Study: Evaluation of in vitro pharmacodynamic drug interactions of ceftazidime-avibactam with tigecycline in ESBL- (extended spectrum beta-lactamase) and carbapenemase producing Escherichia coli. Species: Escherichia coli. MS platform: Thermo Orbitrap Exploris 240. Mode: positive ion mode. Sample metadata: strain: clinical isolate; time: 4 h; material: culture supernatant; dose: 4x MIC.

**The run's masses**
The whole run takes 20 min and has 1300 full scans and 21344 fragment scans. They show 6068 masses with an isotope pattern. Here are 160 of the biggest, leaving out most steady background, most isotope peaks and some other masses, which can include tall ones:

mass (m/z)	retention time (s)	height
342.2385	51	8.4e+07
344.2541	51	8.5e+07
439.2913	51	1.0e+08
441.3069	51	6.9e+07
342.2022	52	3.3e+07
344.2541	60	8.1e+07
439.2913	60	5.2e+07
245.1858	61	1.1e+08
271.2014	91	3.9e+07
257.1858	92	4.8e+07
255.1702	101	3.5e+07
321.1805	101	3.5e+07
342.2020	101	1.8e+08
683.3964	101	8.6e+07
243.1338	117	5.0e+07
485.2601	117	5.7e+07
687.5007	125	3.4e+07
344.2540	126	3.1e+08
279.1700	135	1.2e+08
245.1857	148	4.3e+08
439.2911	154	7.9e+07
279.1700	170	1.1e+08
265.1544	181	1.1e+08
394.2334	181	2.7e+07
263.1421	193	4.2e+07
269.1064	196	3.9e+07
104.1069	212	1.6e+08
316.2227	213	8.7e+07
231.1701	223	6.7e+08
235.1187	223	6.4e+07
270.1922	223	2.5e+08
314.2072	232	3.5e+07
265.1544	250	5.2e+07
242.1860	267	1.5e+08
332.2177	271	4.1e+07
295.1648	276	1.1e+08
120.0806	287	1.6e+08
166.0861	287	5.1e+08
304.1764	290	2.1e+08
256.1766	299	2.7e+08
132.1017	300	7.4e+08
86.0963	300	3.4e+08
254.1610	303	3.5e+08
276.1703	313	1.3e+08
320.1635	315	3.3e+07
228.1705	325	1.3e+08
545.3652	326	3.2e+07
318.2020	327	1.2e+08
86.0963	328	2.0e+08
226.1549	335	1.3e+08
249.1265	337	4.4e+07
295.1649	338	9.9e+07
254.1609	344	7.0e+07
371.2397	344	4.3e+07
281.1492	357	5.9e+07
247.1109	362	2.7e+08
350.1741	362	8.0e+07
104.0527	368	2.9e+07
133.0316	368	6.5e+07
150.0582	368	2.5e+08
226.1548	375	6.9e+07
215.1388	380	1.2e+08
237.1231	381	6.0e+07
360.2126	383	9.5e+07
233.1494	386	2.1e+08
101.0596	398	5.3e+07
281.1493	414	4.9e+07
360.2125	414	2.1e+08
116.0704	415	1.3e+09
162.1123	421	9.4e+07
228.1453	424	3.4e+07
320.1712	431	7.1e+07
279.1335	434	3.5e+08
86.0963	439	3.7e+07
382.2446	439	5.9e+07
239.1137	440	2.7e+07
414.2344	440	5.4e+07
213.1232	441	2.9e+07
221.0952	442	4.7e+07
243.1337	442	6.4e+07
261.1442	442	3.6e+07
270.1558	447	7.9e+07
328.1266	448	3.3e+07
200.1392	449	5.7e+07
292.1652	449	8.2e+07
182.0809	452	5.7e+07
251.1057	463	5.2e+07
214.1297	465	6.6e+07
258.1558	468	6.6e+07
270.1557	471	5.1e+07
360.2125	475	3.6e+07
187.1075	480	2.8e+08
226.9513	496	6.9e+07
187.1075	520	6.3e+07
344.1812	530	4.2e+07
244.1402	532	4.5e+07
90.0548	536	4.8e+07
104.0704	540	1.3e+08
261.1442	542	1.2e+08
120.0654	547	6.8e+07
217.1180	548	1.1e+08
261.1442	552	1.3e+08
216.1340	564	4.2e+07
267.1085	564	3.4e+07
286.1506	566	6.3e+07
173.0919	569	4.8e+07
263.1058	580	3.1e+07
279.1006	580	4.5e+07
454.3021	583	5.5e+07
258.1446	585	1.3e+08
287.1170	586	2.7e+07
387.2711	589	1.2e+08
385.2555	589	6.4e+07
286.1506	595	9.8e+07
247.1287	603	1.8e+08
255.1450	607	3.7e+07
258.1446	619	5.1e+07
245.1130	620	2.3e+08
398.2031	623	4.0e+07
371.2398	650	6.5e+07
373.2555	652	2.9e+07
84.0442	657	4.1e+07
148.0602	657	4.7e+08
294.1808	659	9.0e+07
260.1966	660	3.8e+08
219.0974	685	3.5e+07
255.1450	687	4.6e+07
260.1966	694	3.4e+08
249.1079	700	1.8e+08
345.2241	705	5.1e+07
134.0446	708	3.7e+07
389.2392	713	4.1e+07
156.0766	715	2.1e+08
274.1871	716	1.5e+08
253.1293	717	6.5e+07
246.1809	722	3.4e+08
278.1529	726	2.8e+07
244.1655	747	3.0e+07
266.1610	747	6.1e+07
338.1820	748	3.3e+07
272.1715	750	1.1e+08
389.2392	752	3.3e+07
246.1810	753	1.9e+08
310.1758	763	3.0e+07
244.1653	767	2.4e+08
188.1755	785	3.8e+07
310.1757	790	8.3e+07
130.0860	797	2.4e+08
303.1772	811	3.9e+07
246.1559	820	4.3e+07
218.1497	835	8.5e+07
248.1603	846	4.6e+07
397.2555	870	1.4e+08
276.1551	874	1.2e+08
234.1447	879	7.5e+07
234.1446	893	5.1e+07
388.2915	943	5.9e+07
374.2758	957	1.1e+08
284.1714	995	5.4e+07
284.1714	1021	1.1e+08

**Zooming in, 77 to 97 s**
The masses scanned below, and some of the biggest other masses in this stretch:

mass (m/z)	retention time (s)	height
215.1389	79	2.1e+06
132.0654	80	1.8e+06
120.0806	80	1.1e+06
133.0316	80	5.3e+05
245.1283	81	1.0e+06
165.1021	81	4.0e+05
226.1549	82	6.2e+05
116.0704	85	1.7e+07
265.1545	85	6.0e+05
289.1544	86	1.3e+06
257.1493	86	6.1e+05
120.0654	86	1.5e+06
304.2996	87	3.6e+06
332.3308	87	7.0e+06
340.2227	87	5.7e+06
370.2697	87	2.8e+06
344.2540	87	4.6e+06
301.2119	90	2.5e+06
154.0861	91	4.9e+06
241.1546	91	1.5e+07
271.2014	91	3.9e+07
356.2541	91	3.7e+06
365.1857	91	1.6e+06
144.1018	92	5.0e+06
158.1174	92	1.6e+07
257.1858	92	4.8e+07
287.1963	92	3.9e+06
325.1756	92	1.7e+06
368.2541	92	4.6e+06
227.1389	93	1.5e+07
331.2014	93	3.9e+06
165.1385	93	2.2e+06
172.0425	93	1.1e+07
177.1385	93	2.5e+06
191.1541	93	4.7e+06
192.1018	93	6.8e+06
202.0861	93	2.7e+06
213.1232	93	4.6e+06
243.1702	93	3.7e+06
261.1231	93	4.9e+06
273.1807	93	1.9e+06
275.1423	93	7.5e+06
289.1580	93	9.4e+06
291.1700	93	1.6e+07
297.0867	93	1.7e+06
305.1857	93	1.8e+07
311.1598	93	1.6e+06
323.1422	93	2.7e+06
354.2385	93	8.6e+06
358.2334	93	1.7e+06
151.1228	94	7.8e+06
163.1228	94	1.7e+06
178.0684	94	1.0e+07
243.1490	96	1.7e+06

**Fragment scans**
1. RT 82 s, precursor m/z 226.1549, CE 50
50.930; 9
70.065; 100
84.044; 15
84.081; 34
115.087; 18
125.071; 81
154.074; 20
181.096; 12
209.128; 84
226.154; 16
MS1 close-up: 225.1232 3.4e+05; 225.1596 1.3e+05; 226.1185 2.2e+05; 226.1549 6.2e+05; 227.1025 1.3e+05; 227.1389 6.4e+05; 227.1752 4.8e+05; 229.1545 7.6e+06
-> Ion C11H20N3O2+, likely [M+H]+ of C11H19N3O2; structure open. Class: Carboxylic acids and derivatives.
Peak assignments: 226.154: C11H20N3O2+ (precursor); 209.128: C11H17N2O2+ (NH3 lost); 181.096: C9H13N2O2+ (C2H7N lost); 154.074: C7H10N2O2+•; 125.071: C6H9N2O+; 115.087: C5H11N2O+; 84.081: C5H10N+; 84.044: C4H6NO+; 70.065: C4H8N+

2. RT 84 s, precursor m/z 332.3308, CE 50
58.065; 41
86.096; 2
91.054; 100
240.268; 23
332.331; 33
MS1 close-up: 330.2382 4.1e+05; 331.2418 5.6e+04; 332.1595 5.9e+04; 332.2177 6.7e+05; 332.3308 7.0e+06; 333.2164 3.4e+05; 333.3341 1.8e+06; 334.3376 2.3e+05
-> Composition C23H42N+; not identified further. Class: Benzene and substituted derivatives.
Peak assignments: 332.331: C23H42N+ (precursor); 240.268: C16H34N+ (C7H8 lost); 91.054: C7H7+; 58.065: C3H8N+

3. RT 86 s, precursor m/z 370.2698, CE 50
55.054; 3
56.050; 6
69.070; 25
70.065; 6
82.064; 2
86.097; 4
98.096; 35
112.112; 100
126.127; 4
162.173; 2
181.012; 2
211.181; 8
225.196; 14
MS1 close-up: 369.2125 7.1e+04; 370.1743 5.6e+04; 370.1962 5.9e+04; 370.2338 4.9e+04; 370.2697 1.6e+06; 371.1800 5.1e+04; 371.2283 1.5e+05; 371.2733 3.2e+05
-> Ion C19H36N3O4+, likely [M+H]+ of C19H35N3O4; structure open.
Peak assignments: 225.196: C13H25N2O+; 211.181: C12H23N2O+; 126.127: C8H16N+; 112.112: C7H14N+; 98.096: C6H12N+; 70.065: C4H8N+; 69.070: C5H9+; 56.050: C3H6N+

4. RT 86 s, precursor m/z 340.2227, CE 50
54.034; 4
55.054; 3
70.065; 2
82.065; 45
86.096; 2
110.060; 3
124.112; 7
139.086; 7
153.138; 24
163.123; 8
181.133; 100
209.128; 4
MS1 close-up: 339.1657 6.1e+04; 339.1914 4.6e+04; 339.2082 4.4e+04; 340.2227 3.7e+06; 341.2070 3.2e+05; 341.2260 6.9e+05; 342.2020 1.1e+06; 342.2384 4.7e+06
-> Ion formula probably C17H30N3O4+. Class: Carboxylic acids and derivatives.
Peak assignments: 209.128: C11H17N2O2+; 181.133: C10H17N2O+; 163.123: C10H15N2+; 153.138: C9H17N2+; 139.086: C7H11N2O+; 124.112: C8H14N+; 82.065: C5H8N+; 54.034: C3H4N+

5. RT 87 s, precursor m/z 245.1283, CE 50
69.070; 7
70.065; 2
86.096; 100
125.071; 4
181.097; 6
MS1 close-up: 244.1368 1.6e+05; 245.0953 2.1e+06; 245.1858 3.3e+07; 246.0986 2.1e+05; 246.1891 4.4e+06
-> Tentatively cyclo(L-Phe-D-Pro), O=C1NC(Cc2ccccc2)C(=O)N2CCCC12 or a related isomer (C14H16N2O2, [M+H]+). The spectrum may be mixed.
Peak assignments: 181.097: C9H13N2O2+ (C5H4 lost); 86.096: C5H12N+; 69.070: C5H9+
Possible structures for C14H16N2O2 [M+H]+ (probability): 0.44 cyclo(L-Phe-D-Pro), O=C1NC(Cc2ccccc2)C(=O)N2CCCC12; 0.56 not listed

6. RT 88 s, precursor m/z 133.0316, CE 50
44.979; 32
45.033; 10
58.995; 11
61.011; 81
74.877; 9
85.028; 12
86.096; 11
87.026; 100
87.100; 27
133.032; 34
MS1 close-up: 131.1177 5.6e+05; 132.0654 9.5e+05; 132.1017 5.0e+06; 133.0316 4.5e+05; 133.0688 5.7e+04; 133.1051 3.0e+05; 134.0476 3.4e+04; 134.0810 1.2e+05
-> Neutral losses: CH2O2 to 87.026, CH4S to 85.028. Low-mass fragments fit 85.028 C4H5O2+, 45.033 C2H5O+.

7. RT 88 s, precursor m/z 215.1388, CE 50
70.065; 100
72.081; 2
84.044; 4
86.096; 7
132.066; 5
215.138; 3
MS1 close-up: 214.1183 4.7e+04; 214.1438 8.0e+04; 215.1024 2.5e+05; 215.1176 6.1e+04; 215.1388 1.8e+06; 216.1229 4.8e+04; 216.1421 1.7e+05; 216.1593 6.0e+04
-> Likely H-Pro-Val-OH, CC(C)C(NC(=O)C1CCCN1)C(=O)O or a close isomer (C10H18N2O3, [M+H]+). Class: Carboxylic acids and derivatives.
Peak assignments: 215.138: C10H19N2O3+ (precursor); 132.066: C5H10NO3+ (C5H9N lost); 86.096: C5H12N+; 70.065: C4H8N+

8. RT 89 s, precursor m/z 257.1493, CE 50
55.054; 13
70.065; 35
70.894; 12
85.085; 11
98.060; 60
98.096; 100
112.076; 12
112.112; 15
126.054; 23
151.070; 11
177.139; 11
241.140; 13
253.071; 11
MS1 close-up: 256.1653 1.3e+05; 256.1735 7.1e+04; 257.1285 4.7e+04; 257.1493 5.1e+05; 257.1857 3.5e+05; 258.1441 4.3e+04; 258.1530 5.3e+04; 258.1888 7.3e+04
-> Ion C12H21N2O4+, likely [M+H]+ of C12H20N2O4; structure open. Class: Carboxylic acids and derivatives.
Peak assignments: 177.139: C11H17N2+ (CH4O4 lost); 126.054: C6H8NO2+; 112.112: C7H14N+; 112.076: C6H10NO+; 98.096: C6H12N+; 98.060: C5H8NO+; 70.065: C4H8N+; 55.054: C4H7+

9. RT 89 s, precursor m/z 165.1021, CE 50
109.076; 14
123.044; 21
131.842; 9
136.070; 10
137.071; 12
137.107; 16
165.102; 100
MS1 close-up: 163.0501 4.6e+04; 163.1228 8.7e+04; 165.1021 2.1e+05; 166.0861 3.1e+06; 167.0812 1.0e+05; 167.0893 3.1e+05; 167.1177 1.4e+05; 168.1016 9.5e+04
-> Ion C9H13N2O+, likely [M+H]+ of C9H12N2O; structure open.
Peak assignments: 165.102: C9H13N2O+ (precursor); 137.107: C8H13N2+ (CO lost); 137.071: C7H9N2O+ (C2H4 lost); 109.076: C6H9N2+ (C3H4O lost)
Possible structures for C9H12N2O [M+H]+ (probability): 0.14 5-cyclopropyl-1-ethylpyrazole-3-carbaldehyde, CCn1nc(C=O)cc1C1CC1; 0.06 1-(1-ethylimidazol-2-yl)cyclopropane-1-carbaldehyde, CCn1ccnc1C1(C=O)CC1; 0.04 3-cyclopropyl-1-ethylpyrazole-4-carbaldehyde, CCn1cc(C=O)c(C2CC2)n1; 0.76 not listed

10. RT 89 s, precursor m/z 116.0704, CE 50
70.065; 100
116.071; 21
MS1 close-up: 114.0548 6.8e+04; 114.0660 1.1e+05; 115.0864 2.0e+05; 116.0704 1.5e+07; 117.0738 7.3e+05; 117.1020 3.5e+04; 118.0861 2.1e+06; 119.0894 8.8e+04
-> [M+H]+ of C5H9NO2: Proline, O=C(O)C1CCCN1. Class: Carboxylic acids and derivatives. A better scan would help confirm this.
Peak assignments: 116.071: C5H10NO2+ (precursor); 70.065: C4H8N+ pyrrolinium (proline/pyrrolidine immonium)
Possible structures for C5H9NO2 [M+H]+ (probability): 0.90 Proline, O=C(O)C1CCCN1; 0.10 not listed

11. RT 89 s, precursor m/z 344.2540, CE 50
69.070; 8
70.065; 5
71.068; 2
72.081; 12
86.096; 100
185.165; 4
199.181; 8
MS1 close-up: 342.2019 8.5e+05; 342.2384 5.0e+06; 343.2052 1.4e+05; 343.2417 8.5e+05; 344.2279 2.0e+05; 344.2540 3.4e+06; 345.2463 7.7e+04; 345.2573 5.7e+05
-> Ion C17H34N3O4+, likely [M+H]+ of C17H33N3O4; structure open.
Peak assignments: 199.181: C11H23N2O+; 185.165: C10H21N2O+; 86.096: C5H12N+; 72.081: C4H10N+; 70.065: C4H8N+; 69.070: C5H9+
Possible structures for C17H33N3O4 [M+H]+ (probability): 0.18 Ile-Ile-Val, CCC(C)C(N)C(=O)NC(C(=O)NC(C(=O)O)C(C)C)C(C)CC; 0.07 Leu-Ile-Val, CCC(C)C(NC(=O)C(N)CC(C)C)C(=O)NC(C(=O)O)C(C)C; 0.07 Ile-Leu-Val, CCC(C)C(N)C(=O)NC(CC(C)C)C(=O)NC(C(=O)O)C(C)C; 0.05 Leu-Leu-Val, CC(C)CC(N)C(=O)NC(CC(C)C)C(=O)NC(C(=O)O)C(C)C; 0.63 not listed

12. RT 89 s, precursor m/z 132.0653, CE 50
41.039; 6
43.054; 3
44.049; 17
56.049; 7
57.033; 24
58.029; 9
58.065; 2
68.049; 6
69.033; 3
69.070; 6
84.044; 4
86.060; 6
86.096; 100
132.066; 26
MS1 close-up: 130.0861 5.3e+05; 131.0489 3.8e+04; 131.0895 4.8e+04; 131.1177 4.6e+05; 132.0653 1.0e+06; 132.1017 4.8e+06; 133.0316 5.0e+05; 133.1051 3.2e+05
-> Composition C5H10NO3+; not identified further. Much of the strong signal is not assigned to this ion. The spectrum may be mixed.

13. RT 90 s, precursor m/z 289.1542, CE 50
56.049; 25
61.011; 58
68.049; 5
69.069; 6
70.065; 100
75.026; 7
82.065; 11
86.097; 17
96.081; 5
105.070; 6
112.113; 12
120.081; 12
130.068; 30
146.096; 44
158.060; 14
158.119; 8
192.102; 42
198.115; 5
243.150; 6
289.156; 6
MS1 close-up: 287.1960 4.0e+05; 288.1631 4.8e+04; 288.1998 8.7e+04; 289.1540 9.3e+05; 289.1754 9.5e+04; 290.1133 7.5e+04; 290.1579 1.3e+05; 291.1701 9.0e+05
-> Ion C16H21N2O3+, likely [M+H]+ of C16H20N2O3; structure open. Class: Carboxylic acids and derivatives.
Peak assignments: 289.156: C16H21N2O3+ (precursor); 243.150: C15H19N2O+ (CH2O2 lost); 192.102: C11H14NO2+ (C5H7NO lost); 158.060: C10H8NO+; 146.096: C10H12N+; 120.081: C8H10N+; 112.113: C7H14N+; 105.070: C8H9+; 96.081: C6H10N+; 86.097: C5H12N+; 82.065: C5H8N+; 70.065: C4H8N+; 69.069: C5H9+; 68.049: C4H6N+; 56.049: C3H6N+

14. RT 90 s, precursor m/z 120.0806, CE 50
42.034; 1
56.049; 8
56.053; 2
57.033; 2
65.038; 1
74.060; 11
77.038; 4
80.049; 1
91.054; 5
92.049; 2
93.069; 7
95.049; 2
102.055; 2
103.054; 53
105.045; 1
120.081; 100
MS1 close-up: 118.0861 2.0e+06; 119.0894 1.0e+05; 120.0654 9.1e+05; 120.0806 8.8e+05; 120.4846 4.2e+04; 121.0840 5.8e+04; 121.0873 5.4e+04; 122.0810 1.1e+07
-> Composition C8H10N+; not identified further.
Peak assignments: 120.081: C8H10N+ (precursor); 103.054: C8H7+ (NH3 lost); 93.069: C7H9+ (HCN lost); 91.054: C7H7+ (CH3N lost); 77.038: C6H5+ (C2H5N lost); 56.049: C3H6N+ (C5H4 lost)

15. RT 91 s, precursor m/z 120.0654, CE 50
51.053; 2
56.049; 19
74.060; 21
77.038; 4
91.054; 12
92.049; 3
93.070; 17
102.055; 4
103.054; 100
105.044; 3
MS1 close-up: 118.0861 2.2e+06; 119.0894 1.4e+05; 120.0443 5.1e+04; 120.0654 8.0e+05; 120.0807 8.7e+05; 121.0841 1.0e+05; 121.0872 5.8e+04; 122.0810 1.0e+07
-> Composition C4H10NO3+; not identified further. The spectrum may be mixed.

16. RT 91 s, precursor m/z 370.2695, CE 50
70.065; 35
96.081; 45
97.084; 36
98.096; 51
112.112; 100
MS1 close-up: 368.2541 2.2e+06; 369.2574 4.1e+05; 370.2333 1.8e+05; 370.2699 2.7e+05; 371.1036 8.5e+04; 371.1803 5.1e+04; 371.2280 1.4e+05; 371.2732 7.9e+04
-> Ion C19H36N3O4+, likely [M+H]+ of C19H35N3O4; structure open.
Peak assignments: 112.112: C7H14N+; 98.096: C6H12N+; 96.081: C6H10N+; 70.065: C4H8N+

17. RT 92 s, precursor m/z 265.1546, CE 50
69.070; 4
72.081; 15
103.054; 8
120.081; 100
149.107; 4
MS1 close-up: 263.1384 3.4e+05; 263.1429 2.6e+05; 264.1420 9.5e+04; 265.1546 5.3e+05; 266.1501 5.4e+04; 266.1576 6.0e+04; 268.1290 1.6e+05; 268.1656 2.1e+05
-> Composition C14H21N2O3+; not identified further. Class: Carboxylic acids and derivatives.
Peak assignments: 120.081: C8H10N+; 103.054: C8H7+; 72.081: C4H10N+; 69.070: C5H9+

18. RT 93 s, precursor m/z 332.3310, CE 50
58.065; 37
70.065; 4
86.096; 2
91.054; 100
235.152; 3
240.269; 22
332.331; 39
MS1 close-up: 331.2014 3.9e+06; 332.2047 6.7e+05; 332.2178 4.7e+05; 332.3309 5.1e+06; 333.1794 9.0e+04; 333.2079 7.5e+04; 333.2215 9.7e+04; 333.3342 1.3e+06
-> Composition C23H42N+; not identified further. Class: Benzene and substituted derivatives.
Peak assignments: 332.331: C23H42N+ (precursor); 240.269: C16H34N+ (C7H8 lost); 91.054: C7H7+; 70.065: C4H8N+; 58.065: C3H8N+

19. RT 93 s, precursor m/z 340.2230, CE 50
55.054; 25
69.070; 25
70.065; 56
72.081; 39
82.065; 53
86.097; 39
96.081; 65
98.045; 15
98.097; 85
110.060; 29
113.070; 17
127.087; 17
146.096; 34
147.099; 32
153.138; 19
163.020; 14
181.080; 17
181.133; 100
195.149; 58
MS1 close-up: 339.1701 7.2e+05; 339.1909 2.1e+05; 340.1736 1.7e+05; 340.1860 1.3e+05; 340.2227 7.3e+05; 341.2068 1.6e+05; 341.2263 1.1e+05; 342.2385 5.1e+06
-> Ion C17H30N3O4+, likely [M+H]+ of C17H29N3O4; structure open.
Peak assignments: 195.149: C11H19N2O+; 181.133: C10H17N2O+; 153.138: C9H17N2+; 146.096: C10H12N+; 127.087: C6H11N2O+; 113.070: C5H9N2O+; 110.060: C6H8NO+; 98.097: C6H12N+; 96.081: C6H10N+; 86.097: C5H12N+; 82.065: C5H8N+; 72.081: C4H10N+; 70.065: C4H8N+; 69.070: C5H9+; 55.054: C4H7+

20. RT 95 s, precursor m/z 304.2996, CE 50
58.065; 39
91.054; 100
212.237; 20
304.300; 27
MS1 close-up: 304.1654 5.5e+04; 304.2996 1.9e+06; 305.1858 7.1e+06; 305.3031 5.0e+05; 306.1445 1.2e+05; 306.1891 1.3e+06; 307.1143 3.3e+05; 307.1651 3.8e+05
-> [M]+ of Benzododecinium (C21H38N); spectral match. CCCCCCCCCCCC[N+](C)(C)Cc1ccccc1 Branching and double-bond position are not determined by this spectrum. Class: Benzenoids > Benzene and substituted derivatives.
Peak assignments: 304.300: C21H38N+ (precursor); 212.237: C14H30N+ (C7H8 lost); 91.054: C7H7+; 58.065: C3H8N+

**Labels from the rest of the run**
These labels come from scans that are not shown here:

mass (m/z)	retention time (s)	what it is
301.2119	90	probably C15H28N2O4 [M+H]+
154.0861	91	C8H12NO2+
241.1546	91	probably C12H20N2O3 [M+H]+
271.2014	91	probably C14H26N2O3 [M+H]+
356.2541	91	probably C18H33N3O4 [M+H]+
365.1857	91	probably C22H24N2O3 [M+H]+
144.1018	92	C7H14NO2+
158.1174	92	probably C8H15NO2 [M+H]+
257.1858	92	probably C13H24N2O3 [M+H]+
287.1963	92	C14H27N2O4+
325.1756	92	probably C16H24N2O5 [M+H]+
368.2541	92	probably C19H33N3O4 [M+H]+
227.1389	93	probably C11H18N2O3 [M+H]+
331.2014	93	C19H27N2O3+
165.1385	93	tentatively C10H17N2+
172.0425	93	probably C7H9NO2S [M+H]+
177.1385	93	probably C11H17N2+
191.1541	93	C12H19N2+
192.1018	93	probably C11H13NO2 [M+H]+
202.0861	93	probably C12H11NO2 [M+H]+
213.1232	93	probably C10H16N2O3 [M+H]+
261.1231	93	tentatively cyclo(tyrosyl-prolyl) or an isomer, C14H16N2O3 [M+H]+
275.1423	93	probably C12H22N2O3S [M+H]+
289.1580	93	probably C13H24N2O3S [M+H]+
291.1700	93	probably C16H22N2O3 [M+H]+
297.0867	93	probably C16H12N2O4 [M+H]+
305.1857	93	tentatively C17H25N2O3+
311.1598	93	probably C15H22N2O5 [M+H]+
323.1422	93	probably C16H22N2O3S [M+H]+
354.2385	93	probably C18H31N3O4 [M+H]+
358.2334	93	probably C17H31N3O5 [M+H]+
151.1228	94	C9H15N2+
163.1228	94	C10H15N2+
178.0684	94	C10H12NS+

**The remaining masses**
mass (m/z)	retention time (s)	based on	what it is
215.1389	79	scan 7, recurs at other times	likely H-Pro-Val-OH or an isomer, C10H18N2O3 [M+H]+ (perhaps background, or a peak's tail)
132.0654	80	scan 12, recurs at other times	probably C5H10NO3+ (the spectrum may be mixed) (perhaps background, or a peak's tail)
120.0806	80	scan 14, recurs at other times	C8H10N+ (perhaps background, or a peak's tail)
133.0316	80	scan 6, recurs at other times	not assigned (perhaps background, or a peak's tail)
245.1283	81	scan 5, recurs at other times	tentatively cyclo(L-Phe-D-Pro) or an isomer, C14H16N2O2 [M+H]+ (the spectrum may be mixed) (perhaps background, or a peak's tail)
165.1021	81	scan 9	probably C9H12N2O [M+H]+
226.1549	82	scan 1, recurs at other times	probably C11H19N3O2 [M+H]+ (perhaps background, or a peak's tail)
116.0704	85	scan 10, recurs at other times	likely Proline, C5H9NO2 [M+H]+ (perhaps background, or a peak's tail)
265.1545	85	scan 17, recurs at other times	C14H21N2O3+ (perhaps background, or a peak's tail)
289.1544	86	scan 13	probably C16H20N2O3 [M+H]+
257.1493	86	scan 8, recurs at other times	probably C12H20N2O4 [M+H]+ (perhaps background, or a peak's tail)
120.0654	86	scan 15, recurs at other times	probably C4H10NO3+ (the spectrum may be mixed) (perhaps background, or a peak's tail)
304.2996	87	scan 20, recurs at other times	putatively Benzododecinium or an isomer, C21H38N [M]+, usually a lab contaminant (perhaps background, or a peak's tail)
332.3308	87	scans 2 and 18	C23H42N+
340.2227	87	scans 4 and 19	probably C17H29N3O4 [M+H]+
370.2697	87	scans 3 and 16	probably C19H35N3O4 [M+H]+
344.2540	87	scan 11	probably C17H33N3O4 [M+H]+
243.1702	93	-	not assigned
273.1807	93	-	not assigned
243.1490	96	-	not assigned